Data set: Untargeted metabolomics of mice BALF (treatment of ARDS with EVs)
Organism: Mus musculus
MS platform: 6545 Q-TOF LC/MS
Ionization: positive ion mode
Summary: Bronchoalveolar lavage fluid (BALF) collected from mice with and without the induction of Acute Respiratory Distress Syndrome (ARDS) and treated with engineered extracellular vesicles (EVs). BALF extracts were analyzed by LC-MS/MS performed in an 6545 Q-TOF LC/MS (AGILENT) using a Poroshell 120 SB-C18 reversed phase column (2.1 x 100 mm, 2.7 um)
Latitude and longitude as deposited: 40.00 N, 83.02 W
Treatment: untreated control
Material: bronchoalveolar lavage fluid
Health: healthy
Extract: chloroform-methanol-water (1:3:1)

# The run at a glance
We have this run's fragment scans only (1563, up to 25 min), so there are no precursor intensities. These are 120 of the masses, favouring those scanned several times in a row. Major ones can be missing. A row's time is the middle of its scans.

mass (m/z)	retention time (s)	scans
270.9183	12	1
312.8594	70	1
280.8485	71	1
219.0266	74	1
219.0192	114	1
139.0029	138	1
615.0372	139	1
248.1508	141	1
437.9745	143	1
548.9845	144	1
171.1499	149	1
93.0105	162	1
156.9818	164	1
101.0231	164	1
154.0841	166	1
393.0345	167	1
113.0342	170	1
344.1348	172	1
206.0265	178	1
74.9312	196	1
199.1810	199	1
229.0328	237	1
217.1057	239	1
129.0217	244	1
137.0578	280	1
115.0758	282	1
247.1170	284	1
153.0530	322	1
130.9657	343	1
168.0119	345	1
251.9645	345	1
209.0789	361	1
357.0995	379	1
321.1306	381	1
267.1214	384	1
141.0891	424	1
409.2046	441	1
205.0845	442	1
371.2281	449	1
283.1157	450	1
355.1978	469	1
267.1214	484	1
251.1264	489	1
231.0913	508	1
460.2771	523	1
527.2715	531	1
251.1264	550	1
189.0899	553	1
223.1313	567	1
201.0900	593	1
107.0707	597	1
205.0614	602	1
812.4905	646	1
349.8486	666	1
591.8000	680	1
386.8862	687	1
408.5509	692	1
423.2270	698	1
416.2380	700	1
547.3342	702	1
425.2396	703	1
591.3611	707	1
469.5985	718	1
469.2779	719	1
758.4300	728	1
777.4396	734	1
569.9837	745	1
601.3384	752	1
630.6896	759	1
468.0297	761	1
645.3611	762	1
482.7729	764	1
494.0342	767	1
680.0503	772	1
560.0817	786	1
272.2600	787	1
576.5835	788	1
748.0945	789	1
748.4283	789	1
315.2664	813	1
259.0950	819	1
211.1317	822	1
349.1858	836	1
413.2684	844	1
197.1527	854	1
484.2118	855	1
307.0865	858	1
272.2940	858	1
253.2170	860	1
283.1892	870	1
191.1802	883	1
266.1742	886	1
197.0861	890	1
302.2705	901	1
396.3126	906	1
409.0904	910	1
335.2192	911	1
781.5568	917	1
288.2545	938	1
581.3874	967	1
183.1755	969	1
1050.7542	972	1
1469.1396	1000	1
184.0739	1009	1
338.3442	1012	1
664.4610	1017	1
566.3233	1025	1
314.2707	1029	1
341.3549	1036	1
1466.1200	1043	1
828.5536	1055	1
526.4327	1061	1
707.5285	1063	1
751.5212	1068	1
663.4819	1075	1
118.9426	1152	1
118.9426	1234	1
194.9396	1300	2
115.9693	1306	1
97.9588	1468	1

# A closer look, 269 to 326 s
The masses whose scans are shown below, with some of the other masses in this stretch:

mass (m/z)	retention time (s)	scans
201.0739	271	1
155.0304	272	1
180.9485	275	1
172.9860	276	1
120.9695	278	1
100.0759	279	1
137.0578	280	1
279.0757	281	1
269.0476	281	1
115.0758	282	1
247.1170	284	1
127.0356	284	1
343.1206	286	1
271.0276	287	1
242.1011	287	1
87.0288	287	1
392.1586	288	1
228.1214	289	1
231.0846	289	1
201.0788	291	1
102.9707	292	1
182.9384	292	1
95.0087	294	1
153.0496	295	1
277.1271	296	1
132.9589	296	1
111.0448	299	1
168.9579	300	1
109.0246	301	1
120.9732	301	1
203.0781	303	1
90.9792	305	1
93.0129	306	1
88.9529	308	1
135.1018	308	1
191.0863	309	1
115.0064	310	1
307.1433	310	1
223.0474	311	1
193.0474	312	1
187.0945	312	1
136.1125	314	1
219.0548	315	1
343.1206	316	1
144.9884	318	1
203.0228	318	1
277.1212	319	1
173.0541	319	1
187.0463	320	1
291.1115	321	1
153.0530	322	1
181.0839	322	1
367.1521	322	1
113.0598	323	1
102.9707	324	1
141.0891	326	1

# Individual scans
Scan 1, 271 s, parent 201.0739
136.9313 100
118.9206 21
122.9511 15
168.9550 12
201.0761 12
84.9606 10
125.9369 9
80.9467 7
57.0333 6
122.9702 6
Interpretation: Likely inorganic or metal-containing ion. A better scan would help confirm this.

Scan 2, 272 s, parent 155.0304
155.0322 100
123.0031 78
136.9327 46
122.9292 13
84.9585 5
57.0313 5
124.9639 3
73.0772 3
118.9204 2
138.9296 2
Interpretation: Likely inorganic or metal-containing ion.

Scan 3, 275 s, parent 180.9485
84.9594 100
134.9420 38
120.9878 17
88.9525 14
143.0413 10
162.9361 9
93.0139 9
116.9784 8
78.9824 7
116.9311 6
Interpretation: Likely inorganic or metal-containing ion.

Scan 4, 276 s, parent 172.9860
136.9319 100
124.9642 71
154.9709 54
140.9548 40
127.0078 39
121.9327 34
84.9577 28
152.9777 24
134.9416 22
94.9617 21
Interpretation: Likely inorganic or metal-containing ion.

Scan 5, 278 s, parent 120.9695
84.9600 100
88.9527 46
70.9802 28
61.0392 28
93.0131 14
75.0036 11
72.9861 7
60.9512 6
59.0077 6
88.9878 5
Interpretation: Likely inorganic or metal-containing ion.

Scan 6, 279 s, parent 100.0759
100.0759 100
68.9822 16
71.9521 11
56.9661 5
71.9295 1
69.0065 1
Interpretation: Best ion formula, uncertain: C5H10NO+. A better scan would help confirm this.

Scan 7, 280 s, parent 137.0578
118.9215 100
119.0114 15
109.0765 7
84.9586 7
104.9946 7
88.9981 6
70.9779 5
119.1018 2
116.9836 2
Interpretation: Ion formula C6H10NaO2+; adduct and structure open. Another ion of the same compound would help confirm this. Much of the strong signal is not assigned to this ion.

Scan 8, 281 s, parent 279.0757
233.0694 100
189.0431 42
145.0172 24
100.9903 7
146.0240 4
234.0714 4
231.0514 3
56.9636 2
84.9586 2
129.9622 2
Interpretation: Likely metal adduct ion.

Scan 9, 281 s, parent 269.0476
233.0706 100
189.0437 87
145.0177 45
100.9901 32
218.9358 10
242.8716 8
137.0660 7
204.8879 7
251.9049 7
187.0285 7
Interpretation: Likely metal adduct ion.

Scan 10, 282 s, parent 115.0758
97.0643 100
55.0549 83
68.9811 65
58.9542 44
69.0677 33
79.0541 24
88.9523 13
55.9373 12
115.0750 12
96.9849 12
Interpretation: Fragments: 97.0643 C6H9O+, 79.0541 C6H7+, 55.0549 C4H7+. Ion C6H11O2+, likely [M+H]+ of C6H10O2; structure open.
Possible structures for C6H10O2 [M+H]+ (probability): 0.19 Gamma-Caprolactone, CCC1CCC(=O)O1 | 0.12 5-Hexanolide, CC1CCCC(=O)O1 | 0.04 2-methyl-4-oxopentanal, CC(=O)CC(C)C=O | 0.65 something else

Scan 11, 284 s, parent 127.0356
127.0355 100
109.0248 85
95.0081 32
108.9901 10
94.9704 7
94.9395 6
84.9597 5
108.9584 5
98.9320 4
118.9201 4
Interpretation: Precursor loses H2O to 109.0248, CH4O to 95.0081.

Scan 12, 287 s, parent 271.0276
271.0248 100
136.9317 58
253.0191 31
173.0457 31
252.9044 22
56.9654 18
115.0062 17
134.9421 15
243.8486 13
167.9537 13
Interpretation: Likely inorganic or metal-containing ion.

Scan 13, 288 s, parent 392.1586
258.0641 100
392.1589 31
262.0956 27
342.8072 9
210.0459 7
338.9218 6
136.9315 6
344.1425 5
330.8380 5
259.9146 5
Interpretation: Fragment formulas: 262.0956 C14H13N3NaO+, 258.0641 C14H9N3NaO+. Best ion formula, uncertain: C20H23N3NaO4+.

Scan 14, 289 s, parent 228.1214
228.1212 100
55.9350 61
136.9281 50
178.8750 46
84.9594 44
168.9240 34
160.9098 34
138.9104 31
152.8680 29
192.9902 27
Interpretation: Ion formula C9H19NNaO4+; adduct and structure open. Another ion of the same compound would help confirm this. Much of the strong signal is not assigned to this ion.

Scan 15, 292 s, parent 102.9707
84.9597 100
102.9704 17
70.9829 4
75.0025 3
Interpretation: Likely inorganic or metal-containing ion.

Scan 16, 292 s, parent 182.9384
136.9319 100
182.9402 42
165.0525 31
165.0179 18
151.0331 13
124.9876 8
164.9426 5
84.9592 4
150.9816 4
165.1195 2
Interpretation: Best ion formula, uncertain: C5H2ClNaO2P+. A better scan would help confirm this.

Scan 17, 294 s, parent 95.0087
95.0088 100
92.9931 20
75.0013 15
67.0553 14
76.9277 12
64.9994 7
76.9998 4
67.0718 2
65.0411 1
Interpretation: Precursor loses HF to 75.0013.

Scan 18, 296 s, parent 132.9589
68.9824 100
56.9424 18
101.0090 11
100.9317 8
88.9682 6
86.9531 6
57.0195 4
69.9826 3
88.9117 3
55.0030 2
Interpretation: Likely inorganic or metal-containing ion.

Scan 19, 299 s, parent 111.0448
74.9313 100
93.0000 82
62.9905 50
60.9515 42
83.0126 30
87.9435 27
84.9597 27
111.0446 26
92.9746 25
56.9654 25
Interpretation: Best ion formula, uncertain: C6H7O2+. Much of the strong signal is not assigned to this ion.

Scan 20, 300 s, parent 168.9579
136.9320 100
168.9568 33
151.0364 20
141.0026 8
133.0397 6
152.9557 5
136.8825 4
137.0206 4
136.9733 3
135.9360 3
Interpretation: Likely inorganic or metal-containing ion. A better scan would help confirm this.

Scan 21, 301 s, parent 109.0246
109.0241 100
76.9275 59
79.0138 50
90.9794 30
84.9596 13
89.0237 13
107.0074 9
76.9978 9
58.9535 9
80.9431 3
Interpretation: Precursor loses CH2O to 79.0138, CH4O to 76.9978.

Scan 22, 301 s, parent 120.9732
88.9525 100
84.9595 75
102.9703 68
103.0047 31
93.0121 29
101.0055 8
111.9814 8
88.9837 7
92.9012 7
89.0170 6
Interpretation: Likely inorganic or metal-containing ion.

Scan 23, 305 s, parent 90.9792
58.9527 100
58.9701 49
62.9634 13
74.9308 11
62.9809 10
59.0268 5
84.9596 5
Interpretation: Likely inorganic or metal-containing ion.

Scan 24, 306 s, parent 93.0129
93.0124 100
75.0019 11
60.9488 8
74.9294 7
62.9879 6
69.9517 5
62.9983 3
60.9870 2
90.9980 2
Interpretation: Likely inorganic or metal-containing ion. A better scan would help confirm this.

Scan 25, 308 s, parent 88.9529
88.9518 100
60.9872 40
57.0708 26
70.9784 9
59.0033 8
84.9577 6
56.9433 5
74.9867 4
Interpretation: Likely inorganic or metal-containing ion.

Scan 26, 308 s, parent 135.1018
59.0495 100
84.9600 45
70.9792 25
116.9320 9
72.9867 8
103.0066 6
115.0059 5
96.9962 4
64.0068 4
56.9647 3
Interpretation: Ion C6H15O3+, likely [M+H]+ of C6H14O3; structure open. This spectrum alone may not be enough to confirm it.
Possible structures for C6H14O3 [M+H]+ (probability): 0.25 Diglyme, COCCOCCOC | 0.75 something else

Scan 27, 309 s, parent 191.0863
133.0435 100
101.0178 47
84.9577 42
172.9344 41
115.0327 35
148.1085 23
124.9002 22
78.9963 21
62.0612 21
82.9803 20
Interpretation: Unassigned.

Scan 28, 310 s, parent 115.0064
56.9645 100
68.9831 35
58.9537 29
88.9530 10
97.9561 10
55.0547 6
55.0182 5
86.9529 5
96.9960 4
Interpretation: Likely inorganic or metal-containing ion.

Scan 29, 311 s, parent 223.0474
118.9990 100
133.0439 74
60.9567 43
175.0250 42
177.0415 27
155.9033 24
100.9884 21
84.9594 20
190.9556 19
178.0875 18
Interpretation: Precursor loses CH2O2 to 177.0415.

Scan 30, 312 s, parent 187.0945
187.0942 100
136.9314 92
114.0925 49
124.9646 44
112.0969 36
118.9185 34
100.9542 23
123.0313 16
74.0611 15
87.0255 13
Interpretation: No annotation.

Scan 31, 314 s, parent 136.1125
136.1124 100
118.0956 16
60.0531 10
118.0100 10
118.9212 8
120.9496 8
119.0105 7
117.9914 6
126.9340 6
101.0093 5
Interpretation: Best ion formula, uncertain: C9H14N+.

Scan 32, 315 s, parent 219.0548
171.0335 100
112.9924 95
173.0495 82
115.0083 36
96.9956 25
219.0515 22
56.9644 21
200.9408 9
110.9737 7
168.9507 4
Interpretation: Reads as calcium adduct ion (CaC7H15O5+).

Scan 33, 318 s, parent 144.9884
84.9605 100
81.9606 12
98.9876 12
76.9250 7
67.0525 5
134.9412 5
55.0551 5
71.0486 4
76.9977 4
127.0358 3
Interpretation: Likely inorganic or metal-containing ion.

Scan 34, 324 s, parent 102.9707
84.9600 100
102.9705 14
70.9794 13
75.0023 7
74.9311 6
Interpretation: Likely inorganic or metal-containing ion.

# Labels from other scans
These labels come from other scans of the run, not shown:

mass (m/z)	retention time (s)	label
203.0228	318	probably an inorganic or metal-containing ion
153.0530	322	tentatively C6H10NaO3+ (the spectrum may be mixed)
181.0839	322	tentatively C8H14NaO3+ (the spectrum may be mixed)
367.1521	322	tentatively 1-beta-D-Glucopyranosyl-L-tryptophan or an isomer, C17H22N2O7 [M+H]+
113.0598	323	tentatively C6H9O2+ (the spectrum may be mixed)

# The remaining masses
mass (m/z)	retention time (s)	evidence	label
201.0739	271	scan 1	probably an inorganic or metal-containing ion
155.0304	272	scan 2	probably an inorganic or metal-containing ion
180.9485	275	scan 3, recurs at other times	probably an inorganic or metal-containing ion (perhaps background, or a peak's tail)
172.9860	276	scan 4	probably an inorganic or metal-containing ion
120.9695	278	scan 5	probably an inorganic or metal-containing ion
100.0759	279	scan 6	tentatively C5H10NO+
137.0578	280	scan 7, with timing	probably [M+Na]+ of the molecule that gives 115.0758 (C6H10O2)
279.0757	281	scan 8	probably a metal adduct ion
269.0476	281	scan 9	probably a metal adduct ion
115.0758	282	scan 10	probably C6H10O2 [M+H]+
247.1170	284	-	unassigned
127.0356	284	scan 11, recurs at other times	unassigned (perhaps background, or a peak's tail)
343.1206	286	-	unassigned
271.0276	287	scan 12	probably an inorganic or metal-containing ion
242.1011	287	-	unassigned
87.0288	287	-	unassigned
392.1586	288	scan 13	tentatively C20H23N3NaO4+
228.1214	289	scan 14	probably C9H19NNaO4+ (the spectrum may be mixed)
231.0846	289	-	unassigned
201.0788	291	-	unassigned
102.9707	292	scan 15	probably an inorganic or metal-containing ion
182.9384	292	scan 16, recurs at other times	tentatively C5H2ClNaO2P+ (perhaps background, or a peak's tail)
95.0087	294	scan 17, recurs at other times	unassigned (perhaps background, or a peak's tail)
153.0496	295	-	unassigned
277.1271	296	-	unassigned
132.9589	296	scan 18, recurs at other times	probably an inorganic or metal-containing ion (perhaps background, or a peak's tail)
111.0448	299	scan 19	tentatively C6H7O2+ (the spectrum may be mixed)
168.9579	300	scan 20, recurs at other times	probably an inorganic or metal-containing ion (perhaps background, or a peak's tail)
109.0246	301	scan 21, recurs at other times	unassigned (perhaps background, or a peak's tail)
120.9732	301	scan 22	probably an inorganic or metal-containing ion
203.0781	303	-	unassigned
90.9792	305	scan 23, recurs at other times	probably an inorganic or metal-containing ion (perhaps background, or a peak's tail)
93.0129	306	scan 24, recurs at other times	probably an inorganic or metal-containing ion (perhaps background, or a peak's tail)
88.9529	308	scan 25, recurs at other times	probably an inorganic or metal-containing ion (perhaps background, or a peak's tail)
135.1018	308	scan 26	probably C6H14O3 [M+H]+
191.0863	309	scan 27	unassigned
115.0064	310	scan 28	probably an inorganic or metal-containing ion
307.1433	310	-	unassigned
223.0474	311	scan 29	unassigned
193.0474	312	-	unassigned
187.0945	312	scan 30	unassigned
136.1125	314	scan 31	tentatively C9H14N+
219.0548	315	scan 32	probably a calcium adduct ion
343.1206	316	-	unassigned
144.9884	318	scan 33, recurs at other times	probably an inorganic or metal-containing ion (perhaps background, or a peak's tail)
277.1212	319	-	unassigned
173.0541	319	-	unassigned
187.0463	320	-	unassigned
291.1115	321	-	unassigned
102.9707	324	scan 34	probably an inorganic or metal-containing ion
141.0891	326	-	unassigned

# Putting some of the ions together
- At 282 s, 2 masses probably come from one molecule, C6H10O2: 115.0758 [M+H]+ and 137.0578 [M+Na]+.